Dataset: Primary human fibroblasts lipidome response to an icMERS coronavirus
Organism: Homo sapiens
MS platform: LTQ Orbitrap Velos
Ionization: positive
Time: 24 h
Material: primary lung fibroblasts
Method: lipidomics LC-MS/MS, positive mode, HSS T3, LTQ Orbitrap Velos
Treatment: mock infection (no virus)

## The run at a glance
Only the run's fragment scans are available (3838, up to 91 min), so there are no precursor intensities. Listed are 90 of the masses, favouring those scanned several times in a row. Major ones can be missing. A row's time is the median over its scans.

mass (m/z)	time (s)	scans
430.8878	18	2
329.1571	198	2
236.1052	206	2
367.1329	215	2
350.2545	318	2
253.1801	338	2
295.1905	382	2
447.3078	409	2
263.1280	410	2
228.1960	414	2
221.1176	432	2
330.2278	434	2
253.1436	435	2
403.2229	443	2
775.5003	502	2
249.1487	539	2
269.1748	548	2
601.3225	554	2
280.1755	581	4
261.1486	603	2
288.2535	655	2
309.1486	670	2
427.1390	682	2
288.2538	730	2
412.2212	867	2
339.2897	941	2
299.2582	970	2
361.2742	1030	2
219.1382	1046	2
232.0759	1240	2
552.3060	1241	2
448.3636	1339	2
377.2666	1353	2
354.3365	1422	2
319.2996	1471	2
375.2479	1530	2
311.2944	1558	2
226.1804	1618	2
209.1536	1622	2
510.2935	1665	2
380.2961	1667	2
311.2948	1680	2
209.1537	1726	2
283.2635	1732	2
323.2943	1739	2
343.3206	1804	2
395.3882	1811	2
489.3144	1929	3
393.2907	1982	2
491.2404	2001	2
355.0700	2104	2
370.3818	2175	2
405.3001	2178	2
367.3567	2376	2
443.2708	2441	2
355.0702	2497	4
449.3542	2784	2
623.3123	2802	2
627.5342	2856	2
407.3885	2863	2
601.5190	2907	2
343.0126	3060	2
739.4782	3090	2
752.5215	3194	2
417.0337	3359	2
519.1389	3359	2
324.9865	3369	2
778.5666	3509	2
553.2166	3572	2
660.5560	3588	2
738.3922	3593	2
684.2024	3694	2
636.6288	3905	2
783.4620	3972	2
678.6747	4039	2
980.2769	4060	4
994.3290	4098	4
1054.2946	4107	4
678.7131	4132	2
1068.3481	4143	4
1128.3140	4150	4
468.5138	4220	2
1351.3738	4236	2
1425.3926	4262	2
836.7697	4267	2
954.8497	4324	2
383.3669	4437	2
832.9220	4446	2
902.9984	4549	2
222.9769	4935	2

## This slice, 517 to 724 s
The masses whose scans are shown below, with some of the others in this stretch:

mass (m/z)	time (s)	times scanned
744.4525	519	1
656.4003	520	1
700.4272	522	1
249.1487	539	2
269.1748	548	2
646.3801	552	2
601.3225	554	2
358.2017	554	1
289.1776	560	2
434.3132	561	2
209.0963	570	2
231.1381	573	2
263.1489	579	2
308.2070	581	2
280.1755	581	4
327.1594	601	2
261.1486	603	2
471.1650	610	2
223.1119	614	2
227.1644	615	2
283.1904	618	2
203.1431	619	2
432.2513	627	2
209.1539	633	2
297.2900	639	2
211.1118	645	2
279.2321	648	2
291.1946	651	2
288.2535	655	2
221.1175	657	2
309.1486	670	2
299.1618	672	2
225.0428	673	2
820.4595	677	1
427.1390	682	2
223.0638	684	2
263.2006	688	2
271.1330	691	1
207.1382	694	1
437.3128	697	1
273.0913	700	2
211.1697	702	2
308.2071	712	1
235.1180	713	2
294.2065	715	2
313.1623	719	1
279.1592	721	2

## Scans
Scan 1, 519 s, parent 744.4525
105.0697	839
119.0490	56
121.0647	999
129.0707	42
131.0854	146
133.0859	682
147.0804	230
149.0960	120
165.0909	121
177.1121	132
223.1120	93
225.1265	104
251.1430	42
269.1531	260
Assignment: Likely formula C38H62O13 ([M+NH4]+, ion C38H66NO13+).
Fragment ions: 105.0697 = C8H9+; 119.0490 = C8H7O+; 121.0647 = C8H9O+; 129.0707 = C10H9+; 131.0854 = C10H11+; 133.0859 = C6H13O3+; 147.0804 = C10H11O+; 149.0960 = C10H13O+; 165.0909 = C10H13O2+; 177.1121 = C8H17O4+; 223.1120 = C16H15O+; 225.1265 = C16H17O+; 251.1430 = C18H19O+; 269.1531 = C18H21O2+
Possible structures for C38H62O13 [M+NH4]+ (probability): OCCOCCOCCOCCOCCOCCOCCOCCOCCOCCOCCOCCOc1ccc(CCc2ccccc2)cc1 (in silico), p=9%; CC(c1ccccc1)c1ccc(OCCOCCOCCOCCOCCOCCOCCOCCOCCOCCOCCOCCO)cc1 (in silico), p=4%; OCCOCCOCCOCCOCCOCCOCCOCCOCCOCCOCCOCCOc1ccccc1CCc1ccccc1 (in silico), p=3%; none of these, p=84%

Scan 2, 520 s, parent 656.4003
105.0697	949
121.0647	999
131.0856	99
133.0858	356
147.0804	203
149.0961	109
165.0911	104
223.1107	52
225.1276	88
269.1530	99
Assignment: Likely formula C34H54O11 ([M+NH4]+, ion C34H58NO11+).
Fragment ions: 105.0697 = C8H9+; 121.0647 = C8H9O+; 131.0856 = C10H11+; 133.0858 = C6H13O3+; 147.0804 = C10H11O+; 149.0961 = C10H13O+; 165.0911 = C10H13O2+; 223.1107 = C16H15O+; 225.1276 = C16H17O+; 269.1530 = C18H21O2+
Possible structures for C34H54O11 [M+NH4]+ (probability): CC(c1ccccc1)c1ccc(OCCOCCOCCOCCOCCOCCOCCOCCOCCOCCO)cc1 (in silico), p=8%; CC(c1ccccc1)c1ccccc1OCCOCCOCCOCCOCCOCCOCCOCCOCCOCCO (in silico), p=3%; none of these, p=89%

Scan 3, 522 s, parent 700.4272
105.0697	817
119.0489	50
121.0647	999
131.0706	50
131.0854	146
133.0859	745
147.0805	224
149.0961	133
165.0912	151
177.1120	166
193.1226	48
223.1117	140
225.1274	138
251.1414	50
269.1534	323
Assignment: Likely formula C36H58O12 ([M+NH4]+, ion C36H62NO12+).
Fragment ions: 105.0697 = C8H9+; 119.0489 = C8H7O+; 121.0647 = C8H9O+; 131.0706 = C6H11O3+; 131.0854 = C10H11+; 133.0859 = C6H13O3+; 147.0805 = C10H11O+; 149.0961 = C10H13O+; 165.0912 = C10H13O2+; 177.1120 = C8H17O4+; 193.1226 = C12H17O2+; 223.1117 = C16H15O+; 225.1274 = C16H17O+; 269.1534 = C18H21O2+

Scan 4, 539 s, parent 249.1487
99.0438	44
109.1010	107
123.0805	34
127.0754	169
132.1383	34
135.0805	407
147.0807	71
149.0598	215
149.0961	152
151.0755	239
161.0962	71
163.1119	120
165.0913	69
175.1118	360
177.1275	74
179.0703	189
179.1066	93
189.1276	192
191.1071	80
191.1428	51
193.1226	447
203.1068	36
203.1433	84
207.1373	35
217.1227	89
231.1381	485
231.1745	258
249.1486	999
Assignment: Ion formula C15H21O3+; adduct and structure open.
Fragment ions: 99.0438 = C5H7O2+; 109.1010 = C8H13+; 123.0805 = C8H11O+; 127.0754 = C7H11O2+; 135.0805 = C9H11O+; 147.0807 = C10H11O+; 149.0598 = C9H9O2+; 149.0961 = C10H13O+; 151.0755 = C9H11O2+ (loss of C6H10O); 161.0962 = C11H13O+ (loss of C4H8O2); 163.1119 = C11H15O+ (loss of C4H6O2); 165.0913 = C10H13O2+ (loss of C5H8O); 175.1118 = C12H15O+ (loss of C3H6O2); 177.1275 = C12H17O+ (loss of C3H4O2); 179.0703 = C10H11O3+ (loss of C5H10); 179.1066 = C11H15O2+ (loss of C4H6O); 189.1276 = C13H17O+ (loss of C2H4O2); 191.1071 = C12H15O2+ (loss of C3H6O); 191.1428 = C13H19O+ (loss of C2H2O2); 193.1226 = C12H17O2+ (loss of C3H4O); 203.1068 = C13H15O2+ (loss of C2H6O); 203.1433 = C14H19O+ (loss of CH2O2); 207.1373 = C13H19O2+ (loss of C2H2O); 217.1227 = C14H17O2+ (loss of CH4O); 231.1381 = C15H19O2+ (loss of H2O); 249.1486 = precursor

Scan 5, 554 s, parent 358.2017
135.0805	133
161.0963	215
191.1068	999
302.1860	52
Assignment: [M+NH4]+, C21H24O4, CC(C)(c1ccc(OCC2CO2)cc1)c1ccc(OCC2CO2)cc1, Bisphenol A diglycidyl ether [level 2] Isomers are not excluded. Compound class: Benzenoids / Benzene and substituted derivatives.
Fragment ions: 135.0805 = C9H11O+; 161.0963 = C11H13O+; 191.1068 = C12H15O2+ (*C(C)(C)c1ccc(OCC2CO2)cc1)

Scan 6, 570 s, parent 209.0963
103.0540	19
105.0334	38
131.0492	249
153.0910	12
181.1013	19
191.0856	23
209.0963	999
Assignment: Likely formula C15H12O ([M+H]+, ion C15H13O+). Class: Linear 1,3-diarylpropanoids.
Fragment ions: 103.0540 = C8H7+; 105.0334 = C7H5O+; 131.0492 = C9H7O+ (loss of C6H6); 181.1013 = C14H13+ (loss of CO); 191.0856 = C15H11+ (loss of H2O); 209.0963 = precursor
Possible structures for C15H12O [M+H]+ (probability): Chalcone, O=C(C=Cc1ccccc1)c1ccccc1, p=49%; none of these, p=51%

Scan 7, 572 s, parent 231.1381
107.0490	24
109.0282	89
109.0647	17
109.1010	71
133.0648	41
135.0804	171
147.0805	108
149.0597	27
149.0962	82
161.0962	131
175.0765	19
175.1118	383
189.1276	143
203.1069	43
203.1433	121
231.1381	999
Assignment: Ion formula C15H19O2+; adduct and structure open.
Fragment ions: 107.0490 = C7H7O+; 109.0282 = C6H5O2+; 109.0647 = C7H9O+; 109.1010 = C8H13+; 133.0648 = C9H9O+ (loss of C6H10O); 135.0804 = C9H11O+ (loss of C6H8O); 147.0805 = C10H11O+ (loss of C5H8O); 149.0597 = C9H9O2+ (loss of C6H10); 149.0962 = C10H13O+ (loss of C5H6O); 161.0962 = C11H13O+ (loss of C4H6O); 175.1118 = C12H15O+ (loss of C3H4O); 189.1276 = C13H17O+ (loss of C2H2O); 203.1069 = C13H15O2+ (loss of C2H4); 203.1433 = C14H19O+ (loss of CO); 231.1381 = precursor

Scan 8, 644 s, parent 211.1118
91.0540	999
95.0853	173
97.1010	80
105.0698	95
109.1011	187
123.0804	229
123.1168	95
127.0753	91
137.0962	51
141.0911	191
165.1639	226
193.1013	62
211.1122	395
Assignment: Ion formula C15H15O+; adduct and structure open. Class: Linear 1,3-diarylpropanoids.
Fragment ions: 91.0540 = C7H7+; 95.0853 = C7H11+; 105.0698 = C8H9+; 123.0804 = C8H11O+ (loss of C7H4); 193.1013 = C15H13+ (loss of H2O); 211.1122 = precursor

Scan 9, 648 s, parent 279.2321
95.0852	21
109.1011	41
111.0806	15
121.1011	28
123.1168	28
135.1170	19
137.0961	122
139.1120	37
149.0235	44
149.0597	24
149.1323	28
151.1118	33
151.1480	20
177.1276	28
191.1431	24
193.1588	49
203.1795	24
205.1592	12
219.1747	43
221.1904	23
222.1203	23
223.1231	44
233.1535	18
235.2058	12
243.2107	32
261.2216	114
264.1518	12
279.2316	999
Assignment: Ion formula C18H31O2+; adduct and structure open.
Fragment ions: 95.0852 = C7H11+; 109.1011 = C8H13+; 111.0806 = C7H11O+; 121.1011 = C9H13+; 123.1168 = C9H15+; 135.1170 = C10H15+; 137.0961 = C9H13O+; 139.1120 = C9H15O+; 149.1323 = C11H17+; 151.1118 = C10H15O+; 151.1480 = C11H19+; 177.1276 = C12H17O+; 191.1431 = C13H19O+ (loss of C5H12O); 193.1588 = C13H21O+ (loss of C5H10O); 203.1795 = C15H23+ (loss of C3H8O2); 205.1592 = C14H21O+ (loss of C4H10O); 219.1747 = C15H23O+ (loss of C3H8O); 221.1904 = C15H25O+ (loss of C3H6O); 235.2058 = C16H27O+ (loss of C2H4O); 243.2107 = C18H27+ (loss of 2 H2O); 261.2216 = C18H29O+ (loss of H2O); 279.2316 = precursor

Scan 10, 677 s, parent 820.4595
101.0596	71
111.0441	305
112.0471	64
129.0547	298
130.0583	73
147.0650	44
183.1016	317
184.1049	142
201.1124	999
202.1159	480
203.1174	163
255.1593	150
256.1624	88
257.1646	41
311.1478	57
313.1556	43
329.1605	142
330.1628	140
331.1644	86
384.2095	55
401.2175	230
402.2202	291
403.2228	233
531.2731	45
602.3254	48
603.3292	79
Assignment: Tentative composition C40H68NO16+. The selected precursor is its M+2 isotope peak.

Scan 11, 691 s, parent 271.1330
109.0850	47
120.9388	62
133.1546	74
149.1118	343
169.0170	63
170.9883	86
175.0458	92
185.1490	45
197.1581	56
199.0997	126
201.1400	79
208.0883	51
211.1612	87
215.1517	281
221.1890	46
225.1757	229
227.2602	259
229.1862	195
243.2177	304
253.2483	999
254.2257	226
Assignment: Ion formula C17H19O3+; adduct and structure open. A better scan would help confirm this. Some main peaks are unassigned, so the spectrum may be mixed.

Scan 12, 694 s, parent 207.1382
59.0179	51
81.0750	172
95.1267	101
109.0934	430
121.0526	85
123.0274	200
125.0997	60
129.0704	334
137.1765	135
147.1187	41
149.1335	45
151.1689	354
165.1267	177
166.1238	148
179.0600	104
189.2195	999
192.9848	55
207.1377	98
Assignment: Ion formula C13H19O2+; adduct and structure open. A better scan would help confirm this. Some main peaks are unassigned, so the spectrum may be mixed.

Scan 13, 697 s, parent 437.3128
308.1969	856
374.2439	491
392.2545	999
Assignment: Tentative composition C23H41N4O4+.
Fragment ions: 308.1969 = C16H26N3O3+; 374.2439 = C21H32N3O3+; 392.2545 = C21H34N3O4+ (loss of C2H7N)

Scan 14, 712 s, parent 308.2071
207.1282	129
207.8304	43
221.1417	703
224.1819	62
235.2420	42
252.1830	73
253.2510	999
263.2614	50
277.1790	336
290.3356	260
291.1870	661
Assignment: Tentative composition C14H30NO6+. Another ion of the same compound would help confirm this. Some main peaks are unassigned, so the spectrum may be mixed.

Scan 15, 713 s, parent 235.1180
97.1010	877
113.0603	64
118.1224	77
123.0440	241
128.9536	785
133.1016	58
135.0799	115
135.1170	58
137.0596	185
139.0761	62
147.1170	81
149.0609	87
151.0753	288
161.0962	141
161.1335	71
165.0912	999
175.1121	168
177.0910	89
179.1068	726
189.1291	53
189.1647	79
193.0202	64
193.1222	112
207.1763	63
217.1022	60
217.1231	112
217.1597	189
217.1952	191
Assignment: By mass alone: 113.0603 C6H9O2+, 97.1010 C7H13+.

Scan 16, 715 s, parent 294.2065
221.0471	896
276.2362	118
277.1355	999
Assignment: Ion formula C17H28NO3+; adduct and structure open. Some main peaks are unassigned, so the spectrum may be mixed.

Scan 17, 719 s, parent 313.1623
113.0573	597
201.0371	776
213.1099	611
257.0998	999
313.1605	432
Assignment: Likely formula C14H26O6 ([M+Na]+, ion C14H26NaO6+).
Fragment ions: 113.0573 = C4H10NaO2+; 201.0371 = C6H10NaO6+; 213.1099 = C9H18NaO4+; 257.0998 = C10H18NaO6+ (loss of C4H8); 313.1605 = precursor
Possible structures for C14H26O6 [M+Na]+ (probability): CC(C)(C)OC(=O)OCCCCOC(=O)OC(C)(C)C (in silico), p=14%; none of these, p=86%

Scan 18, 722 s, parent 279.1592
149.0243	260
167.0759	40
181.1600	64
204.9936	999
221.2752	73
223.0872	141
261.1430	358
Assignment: Ion formula C16H23O4+; adduct and structure open. A better scan would help confirm this. Some main peaks are unassigned, so the spectrum may be mixed.

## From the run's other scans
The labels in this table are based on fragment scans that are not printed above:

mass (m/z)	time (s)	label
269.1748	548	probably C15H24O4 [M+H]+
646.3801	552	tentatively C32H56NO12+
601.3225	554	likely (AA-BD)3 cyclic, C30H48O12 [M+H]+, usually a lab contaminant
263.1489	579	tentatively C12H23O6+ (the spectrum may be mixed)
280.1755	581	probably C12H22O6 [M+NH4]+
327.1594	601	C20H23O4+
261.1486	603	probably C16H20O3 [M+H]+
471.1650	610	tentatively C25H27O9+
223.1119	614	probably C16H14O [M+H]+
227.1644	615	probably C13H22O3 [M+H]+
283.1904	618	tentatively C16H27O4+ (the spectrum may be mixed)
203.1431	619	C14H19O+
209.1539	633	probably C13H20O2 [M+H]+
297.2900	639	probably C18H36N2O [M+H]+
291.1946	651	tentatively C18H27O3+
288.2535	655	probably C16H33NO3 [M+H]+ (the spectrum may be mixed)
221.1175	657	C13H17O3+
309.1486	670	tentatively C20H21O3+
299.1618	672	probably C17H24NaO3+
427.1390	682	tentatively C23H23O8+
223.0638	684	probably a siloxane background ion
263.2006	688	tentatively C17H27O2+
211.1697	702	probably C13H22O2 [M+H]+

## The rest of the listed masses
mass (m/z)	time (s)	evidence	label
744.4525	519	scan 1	probably C38H62O13 [M+NH4]+
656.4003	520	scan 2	probably C34H54O11 [M+NH4]+
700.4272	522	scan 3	probably C36H58O12 [M+NH4]+
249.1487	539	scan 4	C15H21O3+
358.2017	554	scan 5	putatively Bisphenol A diglycidyl ether, C21H24O4 [M+NH4]+, usually a lab contaminant
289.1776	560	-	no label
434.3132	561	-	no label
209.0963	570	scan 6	probably C15H12O [M+H]+
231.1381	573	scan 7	C15H19O2+
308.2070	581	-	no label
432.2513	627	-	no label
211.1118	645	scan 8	C15H15O+
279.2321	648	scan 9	C18H31O2+
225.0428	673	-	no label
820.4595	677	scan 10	perhaps an isotope peak of C40H68NO16+
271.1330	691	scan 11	probably C17H19O3+ (the spectrum may be mixed)
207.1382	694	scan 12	probably C13H19O2+ (the spectrum may be mixed)
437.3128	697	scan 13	tentatively C23H41N4O4+
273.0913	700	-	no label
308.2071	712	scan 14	tentatively C14H30NO6+ (the spectrum may be mixed)
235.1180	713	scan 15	no label
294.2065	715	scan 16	probably C17H28NO3+ (the spectrum may be mixed)
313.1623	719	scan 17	probably C14H26O6 [M+Na]+
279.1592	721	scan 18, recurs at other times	probably C16H23O4+ (the spectrum may be mixed) (perhaps background, or a peak's tail)